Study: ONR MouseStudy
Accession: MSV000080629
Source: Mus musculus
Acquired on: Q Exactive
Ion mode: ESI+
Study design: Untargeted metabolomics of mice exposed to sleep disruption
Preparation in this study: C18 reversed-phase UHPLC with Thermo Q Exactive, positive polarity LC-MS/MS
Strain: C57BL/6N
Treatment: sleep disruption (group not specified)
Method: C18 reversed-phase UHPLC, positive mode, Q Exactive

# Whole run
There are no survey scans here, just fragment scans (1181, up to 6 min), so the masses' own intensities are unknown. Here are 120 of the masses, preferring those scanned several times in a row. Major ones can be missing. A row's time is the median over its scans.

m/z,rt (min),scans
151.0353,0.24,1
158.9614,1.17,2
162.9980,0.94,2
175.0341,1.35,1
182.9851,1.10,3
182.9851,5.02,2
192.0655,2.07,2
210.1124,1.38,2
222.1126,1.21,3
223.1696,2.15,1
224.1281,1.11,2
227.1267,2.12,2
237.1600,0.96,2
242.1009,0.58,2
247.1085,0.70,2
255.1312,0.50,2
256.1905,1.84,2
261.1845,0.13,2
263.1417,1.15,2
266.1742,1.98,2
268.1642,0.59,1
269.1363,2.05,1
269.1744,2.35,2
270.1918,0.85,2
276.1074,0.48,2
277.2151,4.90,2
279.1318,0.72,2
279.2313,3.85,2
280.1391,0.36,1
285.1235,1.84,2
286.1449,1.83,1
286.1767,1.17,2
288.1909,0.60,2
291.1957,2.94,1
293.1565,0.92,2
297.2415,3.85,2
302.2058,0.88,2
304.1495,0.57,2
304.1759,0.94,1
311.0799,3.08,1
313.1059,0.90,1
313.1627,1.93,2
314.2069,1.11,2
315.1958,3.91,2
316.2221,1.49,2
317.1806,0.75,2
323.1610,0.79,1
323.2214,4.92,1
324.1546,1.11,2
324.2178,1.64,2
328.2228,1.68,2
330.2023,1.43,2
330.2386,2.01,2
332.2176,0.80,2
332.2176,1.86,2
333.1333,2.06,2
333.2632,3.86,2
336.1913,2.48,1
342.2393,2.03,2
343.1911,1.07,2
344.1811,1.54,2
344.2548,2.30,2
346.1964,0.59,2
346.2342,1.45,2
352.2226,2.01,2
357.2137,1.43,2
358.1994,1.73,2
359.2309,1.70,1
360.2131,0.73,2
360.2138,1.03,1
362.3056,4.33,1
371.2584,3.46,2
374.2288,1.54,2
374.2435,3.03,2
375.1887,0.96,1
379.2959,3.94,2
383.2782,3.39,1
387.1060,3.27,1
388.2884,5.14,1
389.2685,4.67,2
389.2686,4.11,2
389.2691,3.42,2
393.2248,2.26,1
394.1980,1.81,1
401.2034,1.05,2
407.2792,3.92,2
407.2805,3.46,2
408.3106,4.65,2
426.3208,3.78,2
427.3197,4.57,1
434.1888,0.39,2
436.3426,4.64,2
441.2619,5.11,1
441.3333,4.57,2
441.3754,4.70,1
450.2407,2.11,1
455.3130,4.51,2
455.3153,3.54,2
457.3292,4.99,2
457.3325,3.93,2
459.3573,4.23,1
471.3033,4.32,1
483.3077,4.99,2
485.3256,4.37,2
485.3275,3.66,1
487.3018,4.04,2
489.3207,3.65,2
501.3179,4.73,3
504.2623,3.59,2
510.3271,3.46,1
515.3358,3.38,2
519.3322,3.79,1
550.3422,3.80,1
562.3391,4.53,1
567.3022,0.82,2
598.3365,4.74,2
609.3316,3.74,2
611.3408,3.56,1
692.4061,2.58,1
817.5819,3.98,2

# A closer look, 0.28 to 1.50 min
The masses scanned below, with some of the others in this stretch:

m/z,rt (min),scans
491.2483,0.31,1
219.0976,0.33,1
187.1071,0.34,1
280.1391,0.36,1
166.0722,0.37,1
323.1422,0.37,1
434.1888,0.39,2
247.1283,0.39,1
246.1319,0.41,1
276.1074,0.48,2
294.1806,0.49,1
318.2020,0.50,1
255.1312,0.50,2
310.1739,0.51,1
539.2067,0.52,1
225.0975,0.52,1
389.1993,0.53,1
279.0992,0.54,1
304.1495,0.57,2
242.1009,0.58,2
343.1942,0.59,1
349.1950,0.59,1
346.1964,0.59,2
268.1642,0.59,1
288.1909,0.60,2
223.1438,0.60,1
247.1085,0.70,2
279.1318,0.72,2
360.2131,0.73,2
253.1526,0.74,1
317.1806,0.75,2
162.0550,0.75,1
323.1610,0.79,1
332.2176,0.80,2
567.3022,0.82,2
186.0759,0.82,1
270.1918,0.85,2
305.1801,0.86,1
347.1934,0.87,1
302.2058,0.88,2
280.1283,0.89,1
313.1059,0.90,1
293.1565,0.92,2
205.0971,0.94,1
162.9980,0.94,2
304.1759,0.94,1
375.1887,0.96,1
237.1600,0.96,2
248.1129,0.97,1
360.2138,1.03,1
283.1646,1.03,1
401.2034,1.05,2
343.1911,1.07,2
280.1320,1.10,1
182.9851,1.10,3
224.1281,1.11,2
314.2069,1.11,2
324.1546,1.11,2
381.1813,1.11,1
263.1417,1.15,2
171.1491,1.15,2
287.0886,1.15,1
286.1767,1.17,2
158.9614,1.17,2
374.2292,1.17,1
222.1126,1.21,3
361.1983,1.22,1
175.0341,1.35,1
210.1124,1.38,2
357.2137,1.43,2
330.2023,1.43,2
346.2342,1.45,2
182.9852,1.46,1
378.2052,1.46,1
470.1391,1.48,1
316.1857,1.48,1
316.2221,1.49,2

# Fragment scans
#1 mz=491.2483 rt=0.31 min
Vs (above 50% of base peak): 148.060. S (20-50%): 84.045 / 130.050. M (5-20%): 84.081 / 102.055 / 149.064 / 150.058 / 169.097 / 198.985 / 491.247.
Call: Fragments with one fitting formula: 130.050 C5H8NO3+, 102.055 C4H8NO2+, 84.081 C5H10N+, 84.045 C4H6NO+. Often a marker: 84.045 (glutamate or glutamine fragment); isomers are possible.

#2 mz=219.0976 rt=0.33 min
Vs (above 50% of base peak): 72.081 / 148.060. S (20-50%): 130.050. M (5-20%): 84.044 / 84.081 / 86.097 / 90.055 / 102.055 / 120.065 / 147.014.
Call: Likely formula C8H14N2O5 ([M+H]+, ion C8H15N2O5+). Estimated probability 1.00.
Structure candidates for C8H14N2O5 [M+H]+, most likely first: Alanine glutamate, CC(N)C(=O)NC(CCC(=O)O)C(=O)O: 0.43 | N-lactoylglutamine, CC(O)C(=O)NC(CCC(N)=O)C(=O)O: 0.03 | something else: 0.54
Assigned peaks: 148.060 C5H10NO4+ (loss of C3H5NO) | 130.050 C5H8NO3+ (loss of C3H7NO2) | 120.065 C4H10NO3+ (loss of C4H5NO2) | 102.055 C4H8NO2+ | 90.055 C3H8NO2+ | 86.097 C5H12N+ | 84.081 C5H10N+ | 84.044 C4H6NO+ | 72.081 C4H10N+

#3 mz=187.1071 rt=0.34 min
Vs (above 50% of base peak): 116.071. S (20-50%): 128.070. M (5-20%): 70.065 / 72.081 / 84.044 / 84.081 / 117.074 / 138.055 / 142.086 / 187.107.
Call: Ion formula C8H15N2O3+; adduct and structure open. Estimated probability 0.99.
Assigned peaks: 187.107 C8H15N2O3+ (precursor) | 142.086 C7H12NO2+ (loss of CH3NO) | 138.055 C7H8NO2+ | 128.070 C6H10NO2+ (loss of C2H5NO) | 116.071 C5H10NO2+ (loss of C3H5NO) | 84.081 C5H10N+ | 84.044 C4H6NO+ | 72.081 C4H10N+ | 70.065 C4H8N+

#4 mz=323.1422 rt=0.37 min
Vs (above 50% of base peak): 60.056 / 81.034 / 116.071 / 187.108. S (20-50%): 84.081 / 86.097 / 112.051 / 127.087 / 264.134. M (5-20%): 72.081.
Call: Fragments with one fitting formula: 116.071 C5H10NO2+, 86.097 C5H12N+, 84.081 C5H10N+, 81.034 C5H5O+, 72.081 C4H10N+. Often a marker: 86.097 (leucine or isoleucine immonium), 84.081 (lysine or pipecolate immonium); isomers are possible. Candidate ion formulas, none certain: C16H23N2O3S+, score 0.34.

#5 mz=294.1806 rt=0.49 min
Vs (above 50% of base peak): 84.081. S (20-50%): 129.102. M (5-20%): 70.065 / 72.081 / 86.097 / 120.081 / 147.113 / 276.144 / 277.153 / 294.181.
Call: Likely formula C15H23N3O3 ([M+H]+, ion C15H24N3O3+). Estimated probability 0.96. Likely class: Carboxylic acids and derivatives.
Structure candidates for C15H23N3O3 [M+H]+, most likely first: Lysylphenylalanine, NCCCCC(N)C(=O)NC(Cc1ccccc1)C(=O)O: 0.47 | phenylalanyllysine, NCCCCC(NC(=O)C(N)Cc1ccccc1)C(=O)O: 0.11 | something else: 0.42
Assigned peaks: 294.181 C15H24N3O3+ (precursor) | 277.153 C15H21N2O3+ (loss of NH3) | 147.113 C6H15N2O2+ | 129.102 C6H13N2O+ | 120.081 C8H10N+ | 86.097 C5H12N+ | 84.081 C5H10N+ | 72.081 C4H10N+ | 70.065 C4H8N+

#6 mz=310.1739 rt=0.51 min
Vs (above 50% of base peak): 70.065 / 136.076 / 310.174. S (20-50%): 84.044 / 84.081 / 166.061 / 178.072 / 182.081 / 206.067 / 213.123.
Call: Likely formula C13H25N3O4 ([M+Na]+, ion C13H25N3NaO4+). This ion alone may not settle the call. Estimated probability 0.93.
Assigned peaks: 310.174 C13H25N3NaO4+ (precursor) | 213.123 C10H17N2O3+ (loss of C3H8NNaO) | 182.081 C9H12NO3+ | 166.061 C7H8N3O2+ | 136.076 C8H10NO+ | 84.081 C5H10N+ | 84.044 C4H6NO+ | 70.065 C4H8N+

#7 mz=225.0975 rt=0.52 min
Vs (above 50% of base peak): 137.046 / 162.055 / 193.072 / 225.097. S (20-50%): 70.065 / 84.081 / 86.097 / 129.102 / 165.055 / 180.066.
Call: Losses from the precursor: CH4O to 193.072. Fragments with one fitting formula: 86.097 C5H12N+, 84.081 C5H10N+, 70.065 C4H8N+. Often a marker: 86.097 (leucine or isoleucine immonium), 84.081 (lysine or pipecolate immonium), 70.065 (proline immonium); isomers are possible. Candidate ion formulas, none certain: C9H13N4O3+, score 0.36.

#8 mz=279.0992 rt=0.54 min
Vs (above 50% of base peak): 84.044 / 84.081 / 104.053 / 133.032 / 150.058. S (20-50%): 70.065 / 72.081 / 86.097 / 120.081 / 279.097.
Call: [M+H]+ of C10H18N2O5S: gamma-Glutamylmethionine, CSCCC(NC(=O)CCC(N)C(=O)O)C(=O)O. Estimated probability 0.91. Likely class: Carboxylic acids and derivatives.
Structure candidates for C10H18N2O5S [M+H]+, most likely first: gamma-Glutamylmethionine, CSCCC(NC(=O)CCC(N)C(=O)O)C(=O)O: 0.91 | something else: 0.09
Assigned peaks: 150.058 C5H12NO2S+ (*NC(CCSC)C(=O)O) | 133.032 C5H9O2S+ (*C(CCSC)C(=O)O) | 120.081 C8H10N+ | 104.053 C4H10NS+ | 86.097 C5H12N+ | 84.081 C5H10N+ | 84.044 C4H6NO+ | 72.081 C4H10N+ | 70.065 C4H8N+

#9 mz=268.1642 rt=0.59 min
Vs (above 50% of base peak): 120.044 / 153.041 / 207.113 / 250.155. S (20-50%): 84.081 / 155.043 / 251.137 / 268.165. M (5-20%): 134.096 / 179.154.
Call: Best ion formula, uncertain: C13H22N3O3+. Estimated probability 0.72.
Assigned peaks: 268.165 C13H22N3O3+ (precursor) | 250.155 C13H20N3O2+ (loss of H2O) | 207.113 C11H15N2O2+ (loss of C2H7NO) | 179.154 C11H19N2+ (loss of C2H3NO3) | 134.096 C9H12N+ | 120.044 C7H6NO+ | 84.081 C5H10N+

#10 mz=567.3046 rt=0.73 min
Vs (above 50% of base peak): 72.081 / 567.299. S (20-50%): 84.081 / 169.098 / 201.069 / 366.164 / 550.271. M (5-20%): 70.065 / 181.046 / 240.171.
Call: Fragments with one fitting formula: 84.081 C5H10N+, 72.081 C4H10N+, 70.065 C4H8N+. Often a marker: 84.081 (lysine or pipecolate immonium), 70.065 (proline immonium); isomers are possible.

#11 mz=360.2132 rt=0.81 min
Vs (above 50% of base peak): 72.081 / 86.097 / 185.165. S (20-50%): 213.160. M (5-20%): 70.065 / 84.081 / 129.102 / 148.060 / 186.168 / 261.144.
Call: [M+H]+ of C16H29N3O6; a weak lead is Leu-Val-Glu, CC(C)CC(N)C(=O)NC(C(=O)NC(CCC(=O)O)C(=O)O)C(C)C or something close to it. Estimated probability 0.51. Likely class: Polypeptides.
Structure candidates for C16H29N3O6 [M+H]+, most likely first: Leu-Val-Glu, CC(C)CC(N)C(=O)NC(C(=O)NC(CCC(=O)O)C(=O)O)C(C)C: 0.08 | Val-Leu-Glu, CC(C)CC(NC(=O)C(N)C(C)C)C(=O)NC(CCC(=O)O)C(=O)O: 0.06 | something else: 0.86
Assigned peaks: 261.144 C11H21N2O5+ (loss of C5H9NO) | 213.160 C11H21N2O2+ | 185.165 C10H21N2O+ | 148.060 C5H10NO4+ | 129.102 C6H13N2O+ | 86.097 C5H12N+ | 84.081 C5H10N+ | 72.081 C4H10N+ | 70.065 C4H8N+

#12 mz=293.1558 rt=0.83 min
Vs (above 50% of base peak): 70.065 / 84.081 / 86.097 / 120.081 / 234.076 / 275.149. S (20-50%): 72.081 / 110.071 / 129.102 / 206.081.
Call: Fragments with one fitting formula: 86.097 C5H12N+, 84.081 C5H10N+, 72.081 C4H10N+, 70.065 C4H8N+. Often a marker: 86.097 (leucine or isoleucine immonium), 84.081 (lysine or pipecolate immonium), 70.065 (proline immonium); isomers are possible.

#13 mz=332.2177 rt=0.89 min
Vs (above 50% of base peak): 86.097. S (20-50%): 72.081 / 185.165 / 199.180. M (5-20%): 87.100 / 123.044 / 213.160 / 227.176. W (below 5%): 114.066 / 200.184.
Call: Likely formula C15H29N3O5 ([M+H]+, ion C15H30N3O5+). Estimated probability 0.97. Likely class: Polypeptides.
Structure candidates for C15H29N3O5 [M+H]+, most likely first: Ile-Ile-Ser, CCC(C)C(N)C(=O)NC(C(=O)NC(CO)C(=O)O)C(C)CC: 0.09 | Ile-Leu-Ser, CCC(C)C(N)C(=O)NC(CC(C)C)C(=O)NC(CO)C(=O)O: 0.08 | Leu-Ile-Ser, CCC(C)C(NC(=O)C(N)CC(C)C)C(=O)NC(CO)C(=O)O: 0.07 | Leu-Leu-Ser, CC(C)CC(N)C(=O)NC(CC(C)C)C(=O)NC(CO)C(=O)O: 0.05 | something else: 0.71
Assigned peaks: 227.176 C12H23N2O2+ | 213.160 C11H21N2O2+ | 199.180 C11H23N2O+ | 185.165 C10H21N2O+ | 123.044 C7H7O2+ | 86.097 C5H12N+ | 72.081 C4H10N+

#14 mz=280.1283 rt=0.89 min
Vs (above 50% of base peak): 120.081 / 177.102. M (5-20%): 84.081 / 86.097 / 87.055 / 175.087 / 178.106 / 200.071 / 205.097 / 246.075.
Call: Likely formula C13H17N3O4 ([M+H]+, ion C13H18N3O4+). Estimated probability 0.98. Likely class: Carboxylic acids and derivatives.
Structure candidates for C13H17N3O4 [M+H]+, most likely first: asparaginyl-phenylalanine, NC(=O)CC(N)C(=O)NC(Cc1ccccc1)C(=O)O: 0.12 | Gly-Phe-Gly, NCC(=O)NC(Cc1ccccc1)C(=O)NCC(=O)O: 0.05 | something else: 0.83
Assigned peaks: 205.097 C11H13N2O2+ (loss of C2H5NO2) | 200.071 C12H10NO2+ | 177.102 C10H13N2O+ | 175.087 C10H11N2O+ | 120.081 C8H10N+ | 87.055 C3H7N2O+ | 86.097 C5H12N+ | 84.081 C5H10N+

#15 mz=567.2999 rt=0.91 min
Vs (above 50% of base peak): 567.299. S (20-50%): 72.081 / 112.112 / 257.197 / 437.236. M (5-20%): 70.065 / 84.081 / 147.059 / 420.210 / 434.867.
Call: Fragments with one fitting formula: 112.112 C7H14N+, 84.081 C5H10N+, 72.081 C4H10N+, 70.065 C4H8N+. Often a marker: 84.081 (lysine or pipecolate immonium), 70.065 (proline immonium); isomers are possible.

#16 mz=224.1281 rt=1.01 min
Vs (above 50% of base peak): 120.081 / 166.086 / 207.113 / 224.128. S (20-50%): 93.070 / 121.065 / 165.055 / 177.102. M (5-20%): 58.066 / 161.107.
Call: Ion formula C12H18NO3+; adduct and structure open. A better scan would help confirm this. Estimated probability 0.95.
Assigned peaks: 224.128 C12H18NO3+ (precursor) | 166.086 C9H12NO2+ (loss of C3H6O) | 165.055 C9H9O3+ (loss of C3H9N) | 121.065 C8H9O+ | 120.081 C8H10N+ | 93.070 C7H9+ | 58.066 C3H8N+

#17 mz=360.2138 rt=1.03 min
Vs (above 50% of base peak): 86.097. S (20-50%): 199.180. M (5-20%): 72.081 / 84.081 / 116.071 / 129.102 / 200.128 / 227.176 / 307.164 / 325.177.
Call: [M+H]+ of C16H29N3O6; a weak lead is Leu-Leu-Asp, CC(C)CC(N)C(=O)NC(CC(C)C)C(=O)NC(CC(=O)O)C(=O)O or something close to it. Estimated probability 0.51.
Structure candidates for C16H29N3O6 [M+H]+, most likely first: Leu-Leu-Asp, CC(C)CC(N)C(=O)NC(CC(C)C)C(=O)NC(CC(=O)O)C(=O)O: 0.30 | Leu-Ile-Asp, CCC(C)C(NC(=O)C(N)CC(C)C)C(=O)NC(CC(=O)O)C(=O)O: 0.07 | Ile-Leu-Asp, CCC(C)C(N)C(=O)NC(CC(C)C)C(=O)NC(CC(=O)O)C(=O)O: 0.05 | Ile-Ile-Asp, CCC(C)C(N)C(=O)NC(C(=O)NC(CC(=O)O)C(=O)O)C(C)CC: 0.05 | something else: 0.53
Assigned peaks: 325.177 C16H25N2O5+ (loss of H2O + NH3) | 307.164 C16H23N2O4+ (loss of 2 H2O + NH3) | 227.176 C12H23N2O2+ | 200.128 C10H18NO3+ | 199.180 C11H23N2O+ | 129.102 C6H13N2O+ | 116.071 C5H10NO2+ | 86.097 C5H12N+ | 84.081 C5H10N+ | 72.081 C4H10N+

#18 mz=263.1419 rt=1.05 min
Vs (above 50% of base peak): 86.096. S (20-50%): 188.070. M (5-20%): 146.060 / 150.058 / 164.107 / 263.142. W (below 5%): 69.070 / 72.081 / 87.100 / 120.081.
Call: Level 3: C11H22N2O3S | [M+H]+ | H-Ile-Met-OH or isomer | C(C)(CC)C(N)C(=O)NC(CCSC)C(=O)O The isomer Leu-met (CSCCC(NC(=O)C(N)CC(C)C)C(=O)O) fits about as well.
Assigned peaks: 263.142 C11H23N2O3S+ (precursor) | 150.058 C5H12NO2S+ | 120.081 C8H10N+ | 86.096 C5H12N+ | 72.081 C4H10N+ | 69.070 C5H9+

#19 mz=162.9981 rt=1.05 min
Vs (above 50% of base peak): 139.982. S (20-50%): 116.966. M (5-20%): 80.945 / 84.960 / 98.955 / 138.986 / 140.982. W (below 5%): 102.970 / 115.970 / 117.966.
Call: Likely inorganic or metal-containing ion. Estimated probability 0.80.

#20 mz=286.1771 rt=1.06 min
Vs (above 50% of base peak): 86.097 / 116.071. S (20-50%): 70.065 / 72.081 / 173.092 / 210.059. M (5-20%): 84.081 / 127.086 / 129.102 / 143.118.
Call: Best ion formula, uncertain: C13H24N3O4+. A better scan would help confirm this. Estimated probability 0.72.
Structure candidates for C13H23N3O4 [M+H]+, most likely first: CC(C)CC(N)C(=O)NCC(=O)N1CCCC1C(=O)O: 0.12 | Ile-Gly-Pro, CCC(C)C(N)C(=O)NCC(=O)N1CCCC1C(=O)O: 0.09 | Leu-Pro-Gly, CC(C)CC(N)C(=O)N1CCCC1C(=O)NCC(=O)O: 0.07 | Gly-Leu-Pro, CC(C)CC(NC(=O)CN)C(=O)N1CCCC1C(=O)O: 0.04 | Gly-Ile-Pro, CCC(C)C(NC(=O)CN)C(=O)N1CCCC1C(=O)O: 0.03 | something else: 0.65
Assigned peaks: 173.092 C7H13N2O3+ | 143.118 C7H15N2O+ | 129.102 C6H13N2O+ | 127.086 C6H11N2O+ | 116.071 C5H10NO2+ | 86.097 C5H12N+ | 84.081 C5H10N+ | 72.081 C4H10N+ | 70.065 C4H8N+

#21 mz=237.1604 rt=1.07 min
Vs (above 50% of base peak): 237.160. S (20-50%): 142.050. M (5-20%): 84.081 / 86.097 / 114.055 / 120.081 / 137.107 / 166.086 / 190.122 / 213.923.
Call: Best ion formula, uncertain: C13H21N2O2+. A better scan would help confirm this. Estimated probability 0.82.
Structure candidates for C13H20N2O2 [M+H]+, most likely first: Levodropropizine, OCC(O)CN1CCN(c2ccccc2)CC1: 0.19 | something else: 0.81
Assigned peaks: 237.160 C13H21N2O2+ (precursor) | 190.122 C12H16NO+ (loss of CH5NO) | 166.086 C9H12NO2+ (loss of C4H9N) | 137.107 C8H13N2+ | 120.081 C8H10N+ | 114.055 C5H8NO2+ | 86.097 C5H12N+ | 84.081 C5H10N+

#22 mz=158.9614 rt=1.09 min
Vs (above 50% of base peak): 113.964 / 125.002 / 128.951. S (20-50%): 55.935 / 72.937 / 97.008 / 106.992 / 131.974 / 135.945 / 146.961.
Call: Likely salt cluster ion. Estimated probability 0.80.

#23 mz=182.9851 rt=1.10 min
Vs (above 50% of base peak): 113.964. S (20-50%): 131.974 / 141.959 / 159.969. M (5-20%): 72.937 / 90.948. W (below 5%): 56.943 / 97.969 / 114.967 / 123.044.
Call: Likely inorganic or metal-containing ion. Estimated probability 0.80.

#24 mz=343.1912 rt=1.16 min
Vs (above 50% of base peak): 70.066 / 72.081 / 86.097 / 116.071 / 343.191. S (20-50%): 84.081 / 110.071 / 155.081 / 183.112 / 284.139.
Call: Fragments with one fitting formula: 116.071 C5H10NO2+, 86.097 C5H12N+, 84.081 C5H10N+, 72.081 C4H10N+, 70.066 C4H8N+. Often a marker: 86.097 (leucine or isoleucine immonium), 84.081 (lysine or pipecolate immonium), 70.066 (proline immonium); isomers are possible.

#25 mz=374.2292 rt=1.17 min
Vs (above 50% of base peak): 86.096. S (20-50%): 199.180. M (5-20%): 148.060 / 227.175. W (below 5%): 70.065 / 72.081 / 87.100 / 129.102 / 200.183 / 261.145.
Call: [M+H]+ of C17H31N3O6; a weak lead is Ile-Ile-Glu, CCC(C)C(N)C(=O)NC(C(=O)NC(CCC(=O)O)C(=O)O)C(C)CC or something close to it. Estimated probability 0.51.
Structure candidates for C17H31N3O6 [M+H]+, most likely first: Ile-Ile-Glu, CCC(C)C(N)C(=O)NC(C(=O)NC(CCC(=O)O)C(=O)O)C(C)CC: 0.17 | Leu-Leu-Glu, CC(C)CC(N)C(=O)NC(CC(C)C)C(=O)NC(CCC(=O)O)C(=O)O: 0.10 | Ile-Leu-Glu, CCC(C)C(N)C(=O)NC(CC(C)C)C(=O)NC(CCC(=O)O)C(=O)O: 0.07 | Leu-Ile-Glu, CCC(C)C(NC(=O)C(N)CC(C)C)C(=O)NC(CCC(=O)O)C(=O)O: 0.05 | something else: 0.61
Assigned peaks: 261.145 C11H21N2O5+ | 227.175 C12H23N2O2+ | 199.180 C11H23N2O+ | 148.060 C5H10NO4+ | 129.102 C6H13N2O+ | 86.096 C5H12N+ | 72.081 C4H10N+

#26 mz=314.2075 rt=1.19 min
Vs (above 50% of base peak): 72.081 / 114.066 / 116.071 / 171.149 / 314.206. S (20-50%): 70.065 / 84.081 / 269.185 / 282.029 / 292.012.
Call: Likely formula C15H27N3O4 ([M+H]+, ion C15H28N3O4+). Estimated probability 0.83.
Structure candidates for C15H27N3O4 [M+H]+, most likely first: Val-Val-Pro, CC(C)C(N)C(=O)NC(C(=O)N1CCCC1C(=O)O)C(C)C: 0.46 | something else: 0.54
Assigned peaks: 314.206 C15H28N3O4+ (precursor) | 269.185 C14H25N2O3+ (loss of CH3NO) | 171.149 C9H19N2O+ | 116.071 C5H10NO2+ | 114.066 C4H8N3O+ | 84.081 C5H10N+ | 72.081 C4H10N+ | 70.065 C4H8N+

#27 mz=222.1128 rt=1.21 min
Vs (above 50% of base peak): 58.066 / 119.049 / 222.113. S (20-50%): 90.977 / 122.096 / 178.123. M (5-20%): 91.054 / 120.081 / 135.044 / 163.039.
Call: Best ion formula, uncertain: C12H16NO3+. Estimated probability 0.90.
Assigned peaks: 222.113 C12H16NO3+ (precursor) | 178.123 C11H16NO+ (loss of CO2) | 163.039 C9H7O3+ (loss of C3H9N) | 135.044 C8H7O2+ (loss of C4H9NO) | 122.096 C8H12N+ | 120.081 C8H10N+ | 119.049 C8H7O+ | 91.054 C7H7+ | 58.066 C3H8N+

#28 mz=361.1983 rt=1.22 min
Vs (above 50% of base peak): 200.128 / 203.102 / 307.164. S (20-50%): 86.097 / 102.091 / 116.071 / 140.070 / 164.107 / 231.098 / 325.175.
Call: Likely formula C16H28N2O7 ([M+H]+, ion C16H29N2O7+). Estimated probability 0.77.
Assigned peaks: 325.175 C16H25N2O5+ (loss of 2 H2O) | 307.164 C16H23N2O4+ (loss of 3 H2O) | 231.098 C9H15N2O5+ | 203.102 C8H15N2O4+ | 200.128 C10H18NO3+ | 164.107 C10H14NO+ | 140.070 C7H10NO2+ | 116.071 C5H10NO2+ | 102.091 C5H12NO+ | 86.097 C5H12N+

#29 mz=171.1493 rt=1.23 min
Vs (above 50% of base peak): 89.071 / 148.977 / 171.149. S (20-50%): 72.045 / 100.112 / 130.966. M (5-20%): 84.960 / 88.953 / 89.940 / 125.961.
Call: Likely formula C9H18N2O ([M+H]+, ion C9H19N2O+).

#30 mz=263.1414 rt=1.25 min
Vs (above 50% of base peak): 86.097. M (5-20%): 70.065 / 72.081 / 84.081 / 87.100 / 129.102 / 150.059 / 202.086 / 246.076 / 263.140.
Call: Likely Leu-met, CSCCC(NC(=O)C(N)CC(C)C)C(=O)O or a close isomer (C11H22N2O3S, [M+H]+). Estimated probability 0.73. Likely class: Carboxylic acids and derivatives.
Structure candidates for C11H22N2O3S [M+H]+, most likely first: Leu-met, CSCCC(NC(=O)C(N)CC(C)C)C(=O)O: 0.18 | H-Ile-Met-OH, CCC(C)C(N)C(=O)NC(CCSC)C(=O)O: 0.10 | something else: 0.72
Assigned peaks: 263.140 C11H23N2O3S+ (precursor) | 150.059 C5H12NO2S+ | 129.102 C6H13N2O+ | 86.097 C5H12N+ | 84.081 C5H10N+ | 72.081 C4H10N+ | 70.065 C4H8N+

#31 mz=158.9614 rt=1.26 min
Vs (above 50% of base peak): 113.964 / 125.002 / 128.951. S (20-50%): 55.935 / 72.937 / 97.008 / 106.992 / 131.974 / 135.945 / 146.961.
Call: Likely salt cluster ion. Estimated probability 0.80.

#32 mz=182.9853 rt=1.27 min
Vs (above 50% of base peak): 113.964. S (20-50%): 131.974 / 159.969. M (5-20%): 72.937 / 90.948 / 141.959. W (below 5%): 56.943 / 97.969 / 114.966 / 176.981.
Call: Likely inorganic or metal-containing ion. Estimated probability 0.80.

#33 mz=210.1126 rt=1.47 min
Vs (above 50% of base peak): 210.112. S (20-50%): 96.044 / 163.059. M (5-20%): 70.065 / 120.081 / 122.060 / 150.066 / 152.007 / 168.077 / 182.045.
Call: Ion formula C11H16NO3+; adduct and structure open. Estimated probability 0.98.
Assigned peaks: 210.112 C11H16NO3+ (precursor) | 122.060 C7H8NO+ (loss of C4H8O2) | 120.081 C8H10N+ (loss of C3H6O3) | 96.044 C5H6NO+ | 70.065 C4H8N+

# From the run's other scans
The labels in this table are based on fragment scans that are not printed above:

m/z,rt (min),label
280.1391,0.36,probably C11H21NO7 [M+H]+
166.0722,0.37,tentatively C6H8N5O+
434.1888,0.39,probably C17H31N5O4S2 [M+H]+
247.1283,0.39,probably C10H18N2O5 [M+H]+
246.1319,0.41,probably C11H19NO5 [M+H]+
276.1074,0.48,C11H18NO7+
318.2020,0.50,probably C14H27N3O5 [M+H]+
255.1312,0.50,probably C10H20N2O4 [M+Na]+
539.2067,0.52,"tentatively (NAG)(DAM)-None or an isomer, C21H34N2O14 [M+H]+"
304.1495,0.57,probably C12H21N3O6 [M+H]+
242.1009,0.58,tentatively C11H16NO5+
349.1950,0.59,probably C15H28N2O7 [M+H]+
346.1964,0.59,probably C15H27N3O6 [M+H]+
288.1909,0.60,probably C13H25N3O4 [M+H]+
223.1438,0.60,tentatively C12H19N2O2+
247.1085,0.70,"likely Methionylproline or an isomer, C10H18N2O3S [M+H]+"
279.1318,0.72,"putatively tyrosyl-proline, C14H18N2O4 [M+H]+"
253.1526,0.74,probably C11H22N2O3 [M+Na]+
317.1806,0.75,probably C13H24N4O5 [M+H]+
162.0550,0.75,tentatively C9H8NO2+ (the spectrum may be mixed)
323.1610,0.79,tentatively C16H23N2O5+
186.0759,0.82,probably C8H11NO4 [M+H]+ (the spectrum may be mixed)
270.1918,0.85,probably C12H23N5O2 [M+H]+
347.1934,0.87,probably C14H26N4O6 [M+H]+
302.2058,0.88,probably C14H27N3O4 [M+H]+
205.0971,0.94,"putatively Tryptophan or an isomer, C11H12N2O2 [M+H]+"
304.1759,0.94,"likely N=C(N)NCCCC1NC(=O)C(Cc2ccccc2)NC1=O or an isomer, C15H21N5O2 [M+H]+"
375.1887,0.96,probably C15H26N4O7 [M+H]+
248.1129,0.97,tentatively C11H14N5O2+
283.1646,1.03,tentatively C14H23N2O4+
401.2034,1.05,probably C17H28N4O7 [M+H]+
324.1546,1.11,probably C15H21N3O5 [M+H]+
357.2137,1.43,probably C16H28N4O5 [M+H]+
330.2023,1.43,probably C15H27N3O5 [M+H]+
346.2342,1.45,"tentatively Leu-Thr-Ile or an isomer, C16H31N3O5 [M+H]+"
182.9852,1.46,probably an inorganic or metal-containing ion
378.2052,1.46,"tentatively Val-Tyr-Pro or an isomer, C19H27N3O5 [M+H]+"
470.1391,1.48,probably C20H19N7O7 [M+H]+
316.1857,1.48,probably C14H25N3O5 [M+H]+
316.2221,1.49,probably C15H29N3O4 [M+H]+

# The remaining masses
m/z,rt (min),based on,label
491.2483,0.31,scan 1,unlabelled
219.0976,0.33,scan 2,probably C8H14N2O5 [M+H]+
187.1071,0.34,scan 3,C8H15N2O3+
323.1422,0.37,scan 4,unlabelled
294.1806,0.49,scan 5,probably C15H23N3O3 [M+H]+
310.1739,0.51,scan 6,probably C13H25N3O4 [M+Na]+
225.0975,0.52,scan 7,unlabelled
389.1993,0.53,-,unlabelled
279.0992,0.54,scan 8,"gamma-Glutamylmethionine, C10H18N2O5S [M+H]+"
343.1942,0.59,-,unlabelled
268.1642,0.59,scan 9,tentatively C13H22N3O3+
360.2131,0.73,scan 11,"tentatively Leu-Val-Glu or an isomer, C16H29N3O6 [M+H]+"
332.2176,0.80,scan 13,probably C15H29N3O5 [M+H]+
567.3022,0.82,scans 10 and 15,unlabelled
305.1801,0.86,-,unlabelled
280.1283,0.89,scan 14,probably C13H17N3O4 [M+H]+
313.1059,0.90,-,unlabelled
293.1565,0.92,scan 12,unlabelled
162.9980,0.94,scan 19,probably an inorganic or metal-containing ion
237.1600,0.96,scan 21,tentatively C13H21N2O2+
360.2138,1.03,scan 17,"tentatively Leu-Leu-Asp or an isomer, C16H29N3O6 [M+H]+"
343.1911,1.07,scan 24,unlabelled
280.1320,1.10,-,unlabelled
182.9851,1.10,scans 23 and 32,probably an inorganic or metal-containing ion
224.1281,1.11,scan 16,probably C12H18NO3+
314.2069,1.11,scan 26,probably C15H27N3O4 [M+H]+
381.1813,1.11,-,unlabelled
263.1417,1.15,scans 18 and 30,"likely Leu-met or an isomer, C11H22N2O3S [M+H]+"
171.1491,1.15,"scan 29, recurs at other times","probably C9H18N2O [M+H]+ (perhaps background, or a peak's tail)"
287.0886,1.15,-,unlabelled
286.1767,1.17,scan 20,tentatively C13H24N3O4+
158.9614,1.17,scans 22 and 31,probably a salt cluster ion
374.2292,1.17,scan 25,"tentatively Ile-Ile-Glu or an isomer, C17H31N3O6 [M+H]+"
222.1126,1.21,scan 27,tentatively C12H16NO3+
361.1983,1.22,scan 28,probably C16H28N2O7 [M+H]+
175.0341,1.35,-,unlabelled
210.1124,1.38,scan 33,C11H16NO3+